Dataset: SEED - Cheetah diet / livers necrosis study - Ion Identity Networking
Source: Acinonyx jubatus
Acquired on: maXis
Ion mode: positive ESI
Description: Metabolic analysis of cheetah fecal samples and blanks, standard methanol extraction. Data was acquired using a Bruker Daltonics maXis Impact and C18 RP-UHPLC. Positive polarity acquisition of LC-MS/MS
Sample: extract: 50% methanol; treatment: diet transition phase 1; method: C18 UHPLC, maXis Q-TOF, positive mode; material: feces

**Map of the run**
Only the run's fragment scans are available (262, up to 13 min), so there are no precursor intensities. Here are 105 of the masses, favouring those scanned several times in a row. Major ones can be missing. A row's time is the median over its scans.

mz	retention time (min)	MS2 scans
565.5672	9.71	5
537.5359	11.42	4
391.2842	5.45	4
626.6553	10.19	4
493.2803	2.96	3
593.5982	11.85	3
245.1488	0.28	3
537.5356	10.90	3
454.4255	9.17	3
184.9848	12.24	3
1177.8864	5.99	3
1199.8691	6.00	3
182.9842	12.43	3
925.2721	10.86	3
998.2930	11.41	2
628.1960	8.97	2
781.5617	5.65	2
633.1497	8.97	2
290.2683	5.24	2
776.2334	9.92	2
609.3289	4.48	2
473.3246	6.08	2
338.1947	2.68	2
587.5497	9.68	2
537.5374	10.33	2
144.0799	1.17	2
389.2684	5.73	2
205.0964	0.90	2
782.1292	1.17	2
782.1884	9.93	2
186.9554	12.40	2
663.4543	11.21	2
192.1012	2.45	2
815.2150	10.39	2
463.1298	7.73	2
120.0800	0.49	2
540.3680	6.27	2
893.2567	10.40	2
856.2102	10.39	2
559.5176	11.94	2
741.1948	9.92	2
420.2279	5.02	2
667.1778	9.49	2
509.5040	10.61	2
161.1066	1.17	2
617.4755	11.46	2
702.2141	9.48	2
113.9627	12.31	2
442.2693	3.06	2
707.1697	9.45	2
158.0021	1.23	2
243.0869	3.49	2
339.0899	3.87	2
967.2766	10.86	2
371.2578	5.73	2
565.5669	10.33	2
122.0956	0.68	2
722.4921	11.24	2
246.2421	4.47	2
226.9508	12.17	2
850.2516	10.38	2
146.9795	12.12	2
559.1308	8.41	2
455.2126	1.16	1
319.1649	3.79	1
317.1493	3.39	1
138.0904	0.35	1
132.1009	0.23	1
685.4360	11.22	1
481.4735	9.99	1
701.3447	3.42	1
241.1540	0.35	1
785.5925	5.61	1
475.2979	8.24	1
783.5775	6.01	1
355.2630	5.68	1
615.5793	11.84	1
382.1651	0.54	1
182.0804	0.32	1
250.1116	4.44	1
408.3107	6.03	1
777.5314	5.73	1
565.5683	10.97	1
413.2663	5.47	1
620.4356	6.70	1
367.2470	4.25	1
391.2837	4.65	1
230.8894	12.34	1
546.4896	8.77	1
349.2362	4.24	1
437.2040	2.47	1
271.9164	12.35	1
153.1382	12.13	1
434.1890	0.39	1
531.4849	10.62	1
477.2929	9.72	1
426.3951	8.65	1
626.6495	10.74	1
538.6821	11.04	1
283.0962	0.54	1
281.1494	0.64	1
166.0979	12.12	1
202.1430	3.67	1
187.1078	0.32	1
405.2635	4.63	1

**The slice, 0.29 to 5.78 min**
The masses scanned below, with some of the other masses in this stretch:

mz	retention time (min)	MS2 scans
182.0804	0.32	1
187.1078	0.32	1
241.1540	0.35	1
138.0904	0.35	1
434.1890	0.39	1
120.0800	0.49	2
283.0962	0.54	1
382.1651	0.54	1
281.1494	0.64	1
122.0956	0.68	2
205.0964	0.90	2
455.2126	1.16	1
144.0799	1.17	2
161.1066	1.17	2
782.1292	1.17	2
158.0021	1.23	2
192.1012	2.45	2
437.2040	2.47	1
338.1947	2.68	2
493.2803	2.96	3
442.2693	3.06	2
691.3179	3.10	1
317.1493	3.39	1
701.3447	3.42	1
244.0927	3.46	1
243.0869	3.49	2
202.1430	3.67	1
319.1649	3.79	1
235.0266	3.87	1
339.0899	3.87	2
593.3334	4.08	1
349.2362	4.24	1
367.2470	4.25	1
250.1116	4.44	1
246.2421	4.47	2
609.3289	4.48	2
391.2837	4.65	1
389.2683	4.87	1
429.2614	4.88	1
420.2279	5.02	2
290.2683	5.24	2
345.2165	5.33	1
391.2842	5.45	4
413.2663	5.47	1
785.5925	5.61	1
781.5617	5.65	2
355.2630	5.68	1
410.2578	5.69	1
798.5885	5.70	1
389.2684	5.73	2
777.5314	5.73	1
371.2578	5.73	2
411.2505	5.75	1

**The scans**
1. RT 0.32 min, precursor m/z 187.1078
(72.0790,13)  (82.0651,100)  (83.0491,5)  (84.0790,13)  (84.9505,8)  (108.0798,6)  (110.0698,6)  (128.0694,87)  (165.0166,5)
Composition C8H15N2O3+; not identified further. Class: Carboxylic acids and derivatives.
Peak assignments: m/z 82.0651 C5H8N+ loss of C3H7NO3 | m/z 83.0491 C5H7O+ loss of C3H8N2O2 | m/z 108.0798 C7H10N+ loss of CH5NO3 | m/z 128.0694 C6H10NO2+ loss of C2H5NO
Chance of each structure for C8H14N2O3 [M+H]+: 2-acetamido-6-aminohex-4-enoic acid, CC(=O)NC(CC=CCN)C(=O)O (0.24) | CC(=O)NCC=CCC(N)C(=O)O (in silico) (0.03) | other (0.73)

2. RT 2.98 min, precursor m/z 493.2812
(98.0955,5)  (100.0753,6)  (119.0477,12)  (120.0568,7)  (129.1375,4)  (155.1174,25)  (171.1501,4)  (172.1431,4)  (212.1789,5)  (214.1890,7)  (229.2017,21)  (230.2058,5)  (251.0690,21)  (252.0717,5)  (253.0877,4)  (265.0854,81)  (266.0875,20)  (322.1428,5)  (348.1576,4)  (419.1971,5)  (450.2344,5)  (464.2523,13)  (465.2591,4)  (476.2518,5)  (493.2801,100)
[M+H]+ of C28H36N4O4; a weak lead is O=C1C2c3cc(ccc3OC2c2ccc(O)cc2)C2CC(O)=NCCCN1CCCCNCCCN2 or something close to it.
Peak assignments: m/z 98.0955 C6H12N+ | m/z 100.0753 C5H10NO+ | m/z 119.0477 C8H7O+ | m/z 129.1375 C7H17N2+ | m/z 155.1174 C8H15N2O+ | m/z 172.1431 C8H18N3O+ | m/z 229.2017 C11H25N4O+ | m/z 251.0690 C16H11O3+ | m/z 265.0854 C17H13O3+ | m/z 322.1428 C20H20NO3+ loss of C8H17N3O | m/z 348.1576 C22H22NO3+ loss of C6H15N3O | m/z 419.1971 C25H27N2O4+ loss of C3H10N2 | m/z 450.2344 C26H32N3O4+ loss of C2H5N | m/z 464.2523 C27H34N3O4+ loss of CH3N | m/z 476.2518 C28H34N3O4+ loss of NH3 | m/z 493.2801 C28H37N4O4+ precursor
Chance of each structure for C28H36N4O4 [M+H]+: O=C1C2c3cc(ccc3OC2c2ccc(O)cc2)C2CC(O)=NCCCN1CCCCNCCCN2 (0.35) | O=C1CC2NCCCNCCCCN(CCCN1)C(=O)C=Cc1ccc(O)c(c1)Oc1ccc2cc1 (0.12) | O=C1CC2NCCCNCCCCN(CCCN1)C(=O)C1c3c(cccc32)OC1c1ccc(O)cc1 (0.11) | O=C1CC2NCCCCNCCCN(CCCN1)C(=O)C1c3cc2ccc3OC1c1ccc(O)cc1 (0.06) | other (0.36)

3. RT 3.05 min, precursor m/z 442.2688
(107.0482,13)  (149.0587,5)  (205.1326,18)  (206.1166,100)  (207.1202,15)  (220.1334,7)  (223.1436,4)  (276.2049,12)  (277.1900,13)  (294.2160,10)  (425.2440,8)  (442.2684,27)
Likely formula C25H35N3O4 ([M+H]+, ion C25H36N3O4+). Class: Phenols.
Peak assignments: m/z 107.0482 C7H7O+ | m/z 149.0587 C9H9O2+ | m/z 205.1326 C12H17N2O+ | m/z 206.1166 C12H16NO2+ | m/z 220.1334 C13H18NO2+ | m/z 223.1436 C12H19N2O2+ | m/z 276.2049 C16H26N3O+ loss of C9H10O3 | m/z 277.1900 C16H25N2O2+ loss of C9H11NO2 | m/z 294.2160 C16H28N3O2+ loss of C9H8O2 | m/z 425.2440 C25H33N2O4+ loss of NH3 | m/z 442.2684 C25H36N3O4+ precursor
Chance of each structure for C25H35N3O4 [M+H]+: NCCCCN(CCCNC(=O)CCc1ccc(O)cc1)C(=O)CCc1ccc(O)cc1 (in silico) (0.11) | O=C(CCc1ccc(O)cc1)NCCCCNCCCNC(=O)CCc1ccc(O)cc1 (in silico) (0.05) | other (0.84)

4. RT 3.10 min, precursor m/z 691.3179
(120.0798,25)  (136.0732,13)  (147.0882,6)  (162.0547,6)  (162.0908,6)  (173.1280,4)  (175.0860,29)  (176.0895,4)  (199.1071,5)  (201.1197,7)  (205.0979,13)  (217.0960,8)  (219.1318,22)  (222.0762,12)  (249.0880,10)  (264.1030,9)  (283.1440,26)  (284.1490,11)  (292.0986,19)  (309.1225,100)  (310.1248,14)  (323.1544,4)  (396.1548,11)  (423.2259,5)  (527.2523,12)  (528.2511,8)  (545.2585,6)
Tentative composition C33H47N4O12+.
Peak assignments: m/z 120.0798 C8H10N+ | m/z 162.0547 C9H8NO2+ | m/z 162.0908 C10H12NO+ | m/z 173.1280 C8H17N2O2+ | m/z 175.0860 C10H11N2O+ | m/z 199.1071 C9H15N2O3+ | m/z 217.0960 C12H13N2O2+ | m/z 219.1318 C9H19N2O4+ | m/z 222.0762 C11H12NO4+ | m/z 249.0880 C15H11N3O+• | m/z 283.1440 C17H19N2O2+ | m/z 292.0986 C6H18N3O10+ | m/z 309.1225 C18H17N2O3+ | m/z 396.1548 C21H22N3O5+ | m/z 423.2259 C25H31N2O4+ | m/z 528.2511 C24H38N3O10+ loss of C9H9NO2 | m/z 545.2585 C27H37N4O8+ loss of C6H10O4

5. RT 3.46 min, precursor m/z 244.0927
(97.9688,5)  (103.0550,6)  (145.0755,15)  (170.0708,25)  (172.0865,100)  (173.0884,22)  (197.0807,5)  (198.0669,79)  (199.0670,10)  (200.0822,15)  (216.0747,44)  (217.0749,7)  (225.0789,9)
Tentative composition C13H14N3S+.

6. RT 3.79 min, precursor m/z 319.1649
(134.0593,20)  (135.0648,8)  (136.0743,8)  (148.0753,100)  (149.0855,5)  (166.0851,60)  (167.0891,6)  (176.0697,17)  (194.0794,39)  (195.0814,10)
Likely formula C17H22N2O4 ([M+H]+, ion C17H23N2O4+).
Peak assignments: m/z 134.0593 C8H8NO+ loss of C9H15NO3 | m/z 136.0743 C8H10NO+ loss of C9H13NO3 | m/z 148.0753 C9H10NO+ loss of C8H13NO3 | m/z 166.0851 C9H12NO2+ loss of C8H11NO2 | m/z 176.0697 C10H10NO2+ loss of C7H13NO2 | m/z 194.0794 C10H12NO3+ loss of C7H11NO

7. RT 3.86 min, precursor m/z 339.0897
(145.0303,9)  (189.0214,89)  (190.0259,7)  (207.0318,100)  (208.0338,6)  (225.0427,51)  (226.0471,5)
Reads as siloxane background ion.

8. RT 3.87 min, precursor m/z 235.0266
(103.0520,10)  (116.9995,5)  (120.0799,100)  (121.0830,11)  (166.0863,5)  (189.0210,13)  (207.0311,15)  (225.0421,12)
Probably not a sample metabolite as such: calcium adduct ion, CaC10H11O4+.

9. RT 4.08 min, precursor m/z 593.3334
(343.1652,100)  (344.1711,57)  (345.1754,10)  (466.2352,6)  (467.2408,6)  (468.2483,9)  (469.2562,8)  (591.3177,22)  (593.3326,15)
Likely formula C33H44N4O6 ([M+H]+, ion C33H45N4O6+).
Peak assignments: m/z 343.1652 C19H23N2O4+ | m/z 344.1711 C19H24N2O4+• | m/z 466.2352 C31H32NO3+ | m/z 467.2408 C28H35O6+ loss of C5H10N4 | m/z 469.2562 C28H37O6+ loss of C5H8N4 | m/z 593.3326 C33H45N4O6+ precursor
Chance of each structure for C33H44N4O6 [M+H]+: CCC1=C(C)C(=O)NC1CC1=NC(=Cc2[nH]c(CC3NC(=O)C(CC)C3C)c(C)c2CCC(=O)O)C(CCC(=O)O)=C1C (in silico) (0.12) | CCC=C(C)C(Cc1[nH]c(C=C2N=C(CC3NC(=O)C(C)=C3CC)C(C)=C2CCC(=O)O)c(CCC(=O)O)c1C)NC=O (0.04) | other (0.84)

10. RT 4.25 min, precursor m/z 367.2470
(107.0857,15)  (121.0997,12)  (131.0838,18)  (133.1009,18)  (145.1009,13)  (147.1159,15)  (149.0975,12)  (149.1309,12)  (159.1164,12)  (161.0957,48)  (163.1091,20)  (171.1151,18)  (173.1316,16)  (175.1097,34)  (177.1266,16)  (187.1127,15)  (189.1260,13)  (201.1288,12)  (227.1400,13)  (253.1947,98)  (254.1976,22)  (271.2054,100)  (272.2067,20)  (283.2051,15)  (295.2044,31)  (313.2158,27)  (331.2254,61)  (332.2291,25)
Tentatively Cortolone, CC12CCC(O)CC1CCC1C2C(=O)CC2(C)C1CCC2(O)C(O)CO (C21H34O5, [M+H]+). Class: Steroids and steroid derivatives.
Peak assignments: m/z 107.0857 C8H11+ | m/z 121.0997 C9H13+ | m/z 133.1009 C10H13+ | m/z 145.1009 C11H13+ | m/z 147.1159 C11H15+ | m/z 149.1309 C11H17+ | m/z 159.1164 C12H15+ | m/z 161.0957 C11H13O+ | m/z 171.1151 C13H15+ | m/z 173.1316 C13H17+ loss of C8H18O5 | m/z 177.1266 C12H17O+ loss of C9H18O4 | m/z 189.1260 C13H17O+ loss of C8H18O4 | m/z 253.1947 C19H25+ | m/z 271.2054 C19H27O+ | m/z 283.2051 C20H27O+ | m/z 295.2044 C21H27O+ | m/z 313.2158 C21H29O2+ loss of 3 H2O | m/z 331.2254 C21H31O3+ loss of 2 H2O
Chance of each structure for C21H34O5 [M+H]+: Cortolone, CC12CCC(O)CC1CCC1C2C(=O)CC2(C)C1CCC2(O)C(O)CO (0.55) | other (0.45)

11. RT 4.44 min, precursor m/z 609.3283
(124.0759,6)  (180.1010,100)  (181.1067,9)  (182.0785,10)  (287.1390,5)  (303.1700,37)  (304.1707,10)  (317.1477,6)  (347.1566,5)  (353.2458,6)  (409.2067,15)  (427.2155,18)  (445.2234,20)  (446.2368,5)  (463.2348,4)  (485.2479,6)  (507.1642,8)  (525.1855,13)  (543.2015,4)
Likely formula C33H44N4O7 ([M+H]+, ion C33H45N4O7+). Class: Tetrapyrroles and derivatives.
Peak assignments: m/z 124.0759 C7H10NO+ | m/z 180.1010 C10H14NO2+ | m/z 287.1390 C16H19N2O3+ | m/z 303.1700 C17H23N2O3+ | m/z 317.1477 C17H21N2O4+ | m/z 353.2458 C24H33O2+ | m/z 409.2067 C19H29N4O6+ | m/z 427.2155 C19H31N4O7+ loss of C14H14

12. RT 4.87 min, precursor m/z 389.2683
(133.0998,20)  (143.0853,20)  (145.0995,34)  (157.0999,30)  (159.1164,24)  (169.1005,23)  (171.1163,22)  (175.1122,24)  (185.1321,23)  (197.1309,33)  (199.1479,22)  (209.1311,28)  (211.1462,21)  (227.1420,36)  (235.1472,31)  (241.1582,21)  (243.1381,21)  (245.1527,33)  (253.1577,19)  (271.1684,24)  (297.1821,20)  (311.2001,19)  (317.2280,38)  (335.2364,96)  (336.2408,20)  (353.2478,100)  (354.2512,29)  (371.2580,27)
Likely 7-Ketodeoxycholic acid, CC(CCC(=O)O)C1CCC2C3C(=O)CC4CC(O)CCC4(C)C3CC(O)C12C (C24H38O5, [M+H-H2O]+). Class: Steroids and steroid derivatives.
Peak assignments: m/z 133.0998 C10H13+ | m/z 143.0853 C11H11+ | m/z 157.0999 C12H13+ | m/z 159.1164 C12H15+ | m/z 169.1005 C13H13+ | m/z 171.1163 C13H15+ | m/z 185.1321 C14H17+ | m/z 197.1309 C15H17+ loss of C9H20O4 | m/z 199.1479 C15H19+ loss of C9H18O4 | m/z 209.1311 C16H17+ | m/z 211.1462 C16H19+ loss of C8H18O4 | m/z 227.1420 C16H19O+ loss of C8H18O3 | m/z 241.1582 C17H21O+ loss of C7H16O3 | m/z 243.1381 C16H19O2+ loss of C8H18O2 | m/z 245.1527 C16H21O2+ loss of C8H16O2 | m/z 271.1684 C18H23O2+ loss of C6H14O2 | m/z 311.2001 C21H27O2+ | m/z 335.2364 C24H31O+ loss of 3 H2O | m/z 353.2478 C24H33O2+ loss of 2 H2O | m/z 371.2580 C24H35O3+ loss of H2O
Chance of each structure: 7-Ketodeoxycholic acid, CC(CCC(=O)O)C1CCC2C3C(=O)CC4CC(O)CCC4(C)C3CC(O)C12C as [M+H-H2O]+ (0.74) | 9(11),(5beta)-Cholenic acid-3alpha-ol-12-one, CC(CCC(=O)O)C1CCC2C3CCC4CC(O)CCC4(C)C3=CC(=O)C12C as [M+H]+ (0.04) | other (0.22)

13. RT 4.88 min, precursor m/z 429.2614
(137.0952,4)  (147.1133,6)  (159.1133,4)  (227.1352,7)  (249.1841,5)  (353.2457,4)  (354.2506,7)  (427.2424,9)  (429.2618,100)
Tentative composition C24H38NaO5+.
Peak assignments: m/z 137.0952 C9H13O+ | m/z 249.1841 C16H25O2+ loss of C8H13NaO3 | m/z 354.2506 C22H35NaO2+• | m/z 429.2618 C24H38NaO5+ precursor

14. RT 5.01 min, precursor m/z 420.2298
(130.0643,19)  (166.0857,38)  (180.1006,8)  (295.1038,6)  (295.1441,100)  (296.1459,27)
Tentative composition C25H30N3O3+.
Peak assignments: m/z 130.0643 C9H8N+ | m/z 166.0857 C9H12NO2+ | m/z 180.1006 C10H14NO2+ | m/z 295.1441 C18H19N2O2+ loss of C7H11NO

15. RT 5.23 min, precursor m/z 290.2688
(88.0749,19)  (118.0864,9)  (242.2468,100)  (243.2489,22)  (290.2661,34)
Tentative composition C16H36NO3+.
Peak assignments: m/z 88.0749 C4H10NO+ | m/z 118.0864 C5H12NO2+ loss of C11H24O | m/z 242.2468 C15H32NO+ loss of CH4O2 | m/z 290.2661 C16H36NO3+ precursor
Chance of each structure for C16H36NO3 [M]+: dodecyl-hydroxy-bis(2-hydroxyethyl)azanium, CCCCCCCCCCCC[N+](O)(CCO)CCO (0.43) | other (0.57)

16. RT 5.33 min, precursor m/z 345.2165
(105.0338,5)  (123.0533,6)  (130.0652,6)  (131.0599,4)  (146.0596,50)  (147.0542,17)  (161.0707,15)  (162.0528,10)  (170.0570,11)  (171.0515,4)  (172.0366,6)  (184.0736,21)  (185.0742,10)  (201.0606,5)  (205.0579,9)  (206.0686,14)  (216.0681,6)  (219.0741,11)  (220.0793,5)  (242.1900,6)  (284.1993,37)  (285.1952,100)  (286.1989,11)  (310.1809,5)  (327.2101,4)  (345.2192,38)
Likely formula C20H28N2O3 ([M+H]+, ion C20H29N2O3+).
Peak assignments: m/z 105.0338 C7H5O+ | m/z 130.0652 C9H8N+ | m/z 131.0599 C8H7N2+ | m/z 146.0596 C9H8NO+ loss of C11H21NO2 | m/z 147.0542 C8H7N2O+ loss of C12H22O2 | m/z 161.0707 C9H9N2O+ loss of C11H20O2 | m/z 206.0686 C10H10N2O3+• | m/z 219.0741 C11H11N2O3+ loss of C9H18 | m/z 242.1900 C17H24N+ loss of C3H5NO3 | m/z 284.1993 C19H26NO+ loss of CH3NO2 | m/z 285.1952 C18H25N2O+ loss of C2H4O2 | m/z 345.2192 C20H29N2O3+ precursor

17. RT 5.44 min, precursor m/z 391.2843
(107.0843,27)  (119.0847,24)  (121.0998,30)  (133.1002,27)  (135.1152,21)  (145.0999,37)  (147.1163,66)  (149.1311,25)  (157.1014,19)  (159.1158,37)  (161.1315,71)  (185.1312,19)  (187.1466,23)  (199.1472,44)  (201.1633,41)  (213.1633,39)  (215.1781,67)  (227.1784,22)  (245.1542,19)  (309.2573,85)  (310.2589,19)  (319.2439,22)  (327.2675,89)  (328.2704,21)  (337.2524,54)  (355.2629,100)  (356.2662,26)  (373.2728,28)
C24H38O4, seen as [M+H]+. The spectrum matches 12-Ketolithocholic acid, CC(CCC(=O)O)C1CCC2C3CCC4CC(O)CCC4(C)C3CC(=O)C12C (MSI level 2). Compound class: Lipids and lipid-like molecules / Steroids and steroid derivatives.
Peak assignments: m/z 107.0843 C8H11+ | m/z 119.0847 C9H11+ | m/z 121.0998 C9H13+ | m/z 133.1002 C10H13+ | m/z 145.0999 C11H13+ | m/z 147.1163 C11H15+ | m/z 149.1311 C11H17+ | m/z 157.1014 C12H13+ | m/z 159.1158 C12H15+ | m/z 161.1315 C12H17+ | m/z 185.1312 C14H17+ | m/z 187.1466 C14H19+ | m/z 199.1472 C15H19+ loss of C9H20O4 | m/z 201.1633 C15H21+ loss of C9H18O4 | m/z 213.1633 C16H21+ loss of C8H18O4 | m/z 215.1781 C16H23+ loss of C8H16O4 | m/z 227.1784 C17H23+ loss of C7H16O4 | m/z 309.2573 C23H33+ | m/z 327.2675 C23H35O+ loss of CH2O2 + H2O | m/z 337.2524 C24H33O+ loss of 3 H2O | m/z 355.2629 C24H35O2+ loss of 2 H2O | m/z 373.2728 C24H37O3+ loss of H2O

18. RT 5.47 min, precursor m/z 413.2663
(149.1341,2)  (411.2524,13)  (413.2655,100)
Comes out with scan 17, and the two masses fit one molecule, C24H38O4, as [M+H]+ there and [M+Na]+ here. That would make the ion C24H38NaO4+.

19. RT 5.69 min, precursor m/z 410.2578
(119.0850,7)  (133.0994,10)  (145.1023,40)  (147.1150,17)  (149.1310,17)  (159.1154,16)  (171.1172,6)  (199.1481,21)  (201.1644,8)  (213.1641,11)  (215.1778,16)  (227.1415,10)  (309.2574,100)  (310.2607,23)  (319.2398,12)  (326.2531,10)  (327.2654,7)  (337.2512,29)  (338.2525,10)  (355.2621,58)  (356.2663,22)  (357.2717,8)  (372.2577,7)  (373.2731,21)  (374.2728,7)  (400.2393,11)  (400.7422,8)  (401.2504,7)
Low-mass fragments fit 171.1172 C13H15+, 159.1154 C12H15+, 149.1310 C11H17+, 119.0850 C9H11+.

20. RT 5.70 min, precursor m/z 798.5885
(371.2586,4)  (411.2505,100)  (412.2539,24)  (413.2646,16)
Tentative composition C48H80NO8+. This ion alone may not settle the call.
Peak assignments: m/z 411.2505 C26H35O4+ | m/z 413.2646 C26H37O4+

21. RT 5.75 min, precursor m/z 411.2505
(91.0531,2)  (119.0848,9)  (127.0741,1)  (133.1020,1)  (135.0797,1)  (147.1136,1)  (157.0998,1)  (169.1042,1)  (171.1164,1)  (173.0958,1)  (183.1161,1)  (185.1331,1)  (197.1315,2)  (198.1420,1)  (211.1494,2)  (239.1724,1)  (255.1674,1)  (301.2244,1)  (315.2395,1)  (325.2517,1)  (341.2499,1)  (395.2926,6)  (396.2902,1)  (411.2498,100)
Tentative composition C24H36NaO4+. A better scan would help confirm this.
Peak assignments: m/z 91.0531 C7H7+ | m/z 119.0848 C9H11+ | m/z 127.0741 C7H11O2+ | m/z 135.0797 C9H11O+ | m/z 157.0998 C12H13+ | m/z 171.1164 C13H15+ | m/z 173.0958 C12H13O+ | m/z 183.1161 C14H15+ | m/z 197.1315 C15H17+ | m/z 325.2517 C23H33O+ loss of CH3NaO3 | m/z 411.2498 C24H36NaO4+ precursor

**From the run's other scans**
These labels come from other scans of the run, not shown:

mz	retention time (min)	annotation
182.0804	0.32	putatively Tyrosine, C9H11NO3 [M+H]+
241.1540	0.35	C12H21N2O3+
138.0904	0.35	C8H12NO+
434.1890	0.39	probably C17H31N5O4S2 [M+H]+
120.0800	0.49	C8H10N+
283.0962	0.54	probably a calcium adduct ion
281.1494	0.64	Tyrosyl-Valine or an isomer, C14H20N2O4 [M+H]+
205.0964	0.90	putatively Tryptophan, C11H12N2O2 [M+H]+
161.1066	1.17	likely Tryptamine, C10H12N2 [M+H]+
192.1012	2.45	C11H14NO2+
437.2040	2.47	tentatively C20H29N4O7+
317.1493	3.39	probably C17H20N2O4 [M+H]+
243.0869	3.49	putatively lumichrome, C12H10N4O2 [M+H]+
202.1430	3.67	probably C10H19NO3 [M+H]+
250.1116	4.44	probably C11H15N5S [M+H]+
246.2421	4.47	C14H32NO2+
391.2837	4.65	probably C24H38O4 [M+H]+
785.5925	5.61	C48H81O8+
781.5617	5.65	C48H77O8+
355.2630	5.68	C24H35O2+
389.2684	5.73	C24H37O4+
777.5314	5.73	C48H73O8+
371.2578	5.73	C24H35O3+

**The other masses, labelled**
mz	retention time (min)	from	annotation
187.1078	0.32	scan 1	C8H15N2O3+
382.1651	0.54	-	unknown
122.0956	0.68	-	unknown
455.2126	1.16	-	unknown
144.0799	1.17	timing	probably [M+H-NH3]+ of the molecule that gives 161.1066 (likely Tryptamine)
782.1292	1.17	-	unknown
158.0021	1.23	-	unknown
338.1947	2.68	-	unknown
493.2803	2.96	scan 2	tentatively O=C1C2c3cc(ccc3OC2c2ccc(O)cc2)C2CC(O)=NCCCN1CCCCNCCCN2 or an isomer, C28H36N4O4 [M+H]+
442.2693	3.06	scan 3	probably C25H35N3O4 [M+H]+
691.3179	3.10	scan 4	tentatively C33H47N4O12+
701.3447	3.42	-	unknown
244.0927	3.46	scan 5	tentatively C13H14N3S+
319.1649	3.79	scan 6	probably C17H22N2O4 [M+H]+
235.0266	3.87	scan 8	probably a calcium adduct ion
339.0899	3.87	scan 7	probably a siloxane background ion
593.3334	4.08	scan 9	probably C33H44N4O6 [M+H]+
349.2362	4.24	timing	probably [M+H-H2O]+ of the molecule that gives 367.2470 (tentatively Cortolone)
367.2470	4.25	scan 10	tentatively Cortolone, C21H34O5 [M+H]+
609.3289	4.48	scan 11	probably C33H44N4O7 [M+H]+
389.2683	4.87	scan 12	likely 7-Ketodeoxycholic acid, C24H38O5 [M+H-H2O]+
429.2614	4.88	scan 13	tentatively C24H38NaO5+
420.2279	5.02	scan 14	tentatively C25H30N3O3+
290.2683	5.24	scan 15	tentatively C16H36NO3+
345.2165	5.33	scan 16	probably C20H28N2O3 [M+H]+
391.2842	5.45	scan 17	putatively 12-Ketolithocholic acid, C24H38O4 [M+H]+
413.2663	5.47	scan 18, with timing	probably [M+Na]+ of the molecule that gives 391.2842 (putatively 12-Ketolithocholic acid)
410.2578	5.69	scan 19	unknown
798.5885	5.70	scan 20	tentatively C48H80NO8+
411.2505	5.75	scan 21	tentatively C24H36NaO4+

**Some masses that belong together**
- At 1.17 min, 2 masses probably come from one molecule, likely Tryptamine (C10H12N2): 161.1066 [M+H]+ and 144.0799 [M+H-NH3]+.
- At 4.25 min, 2 masses probably come from one molecule, tentatively Cortolone (C21H34O5): 367.2470 [M+H]+ and 349.2362 [M+H-H2O]+.
- At 5.45 min, 2 masses probably come from one molecule, putatively 12-Ketolithocholic acid (C24H38O4): 391.2842 [M+H]+ and 413.2663 [M+Na]+.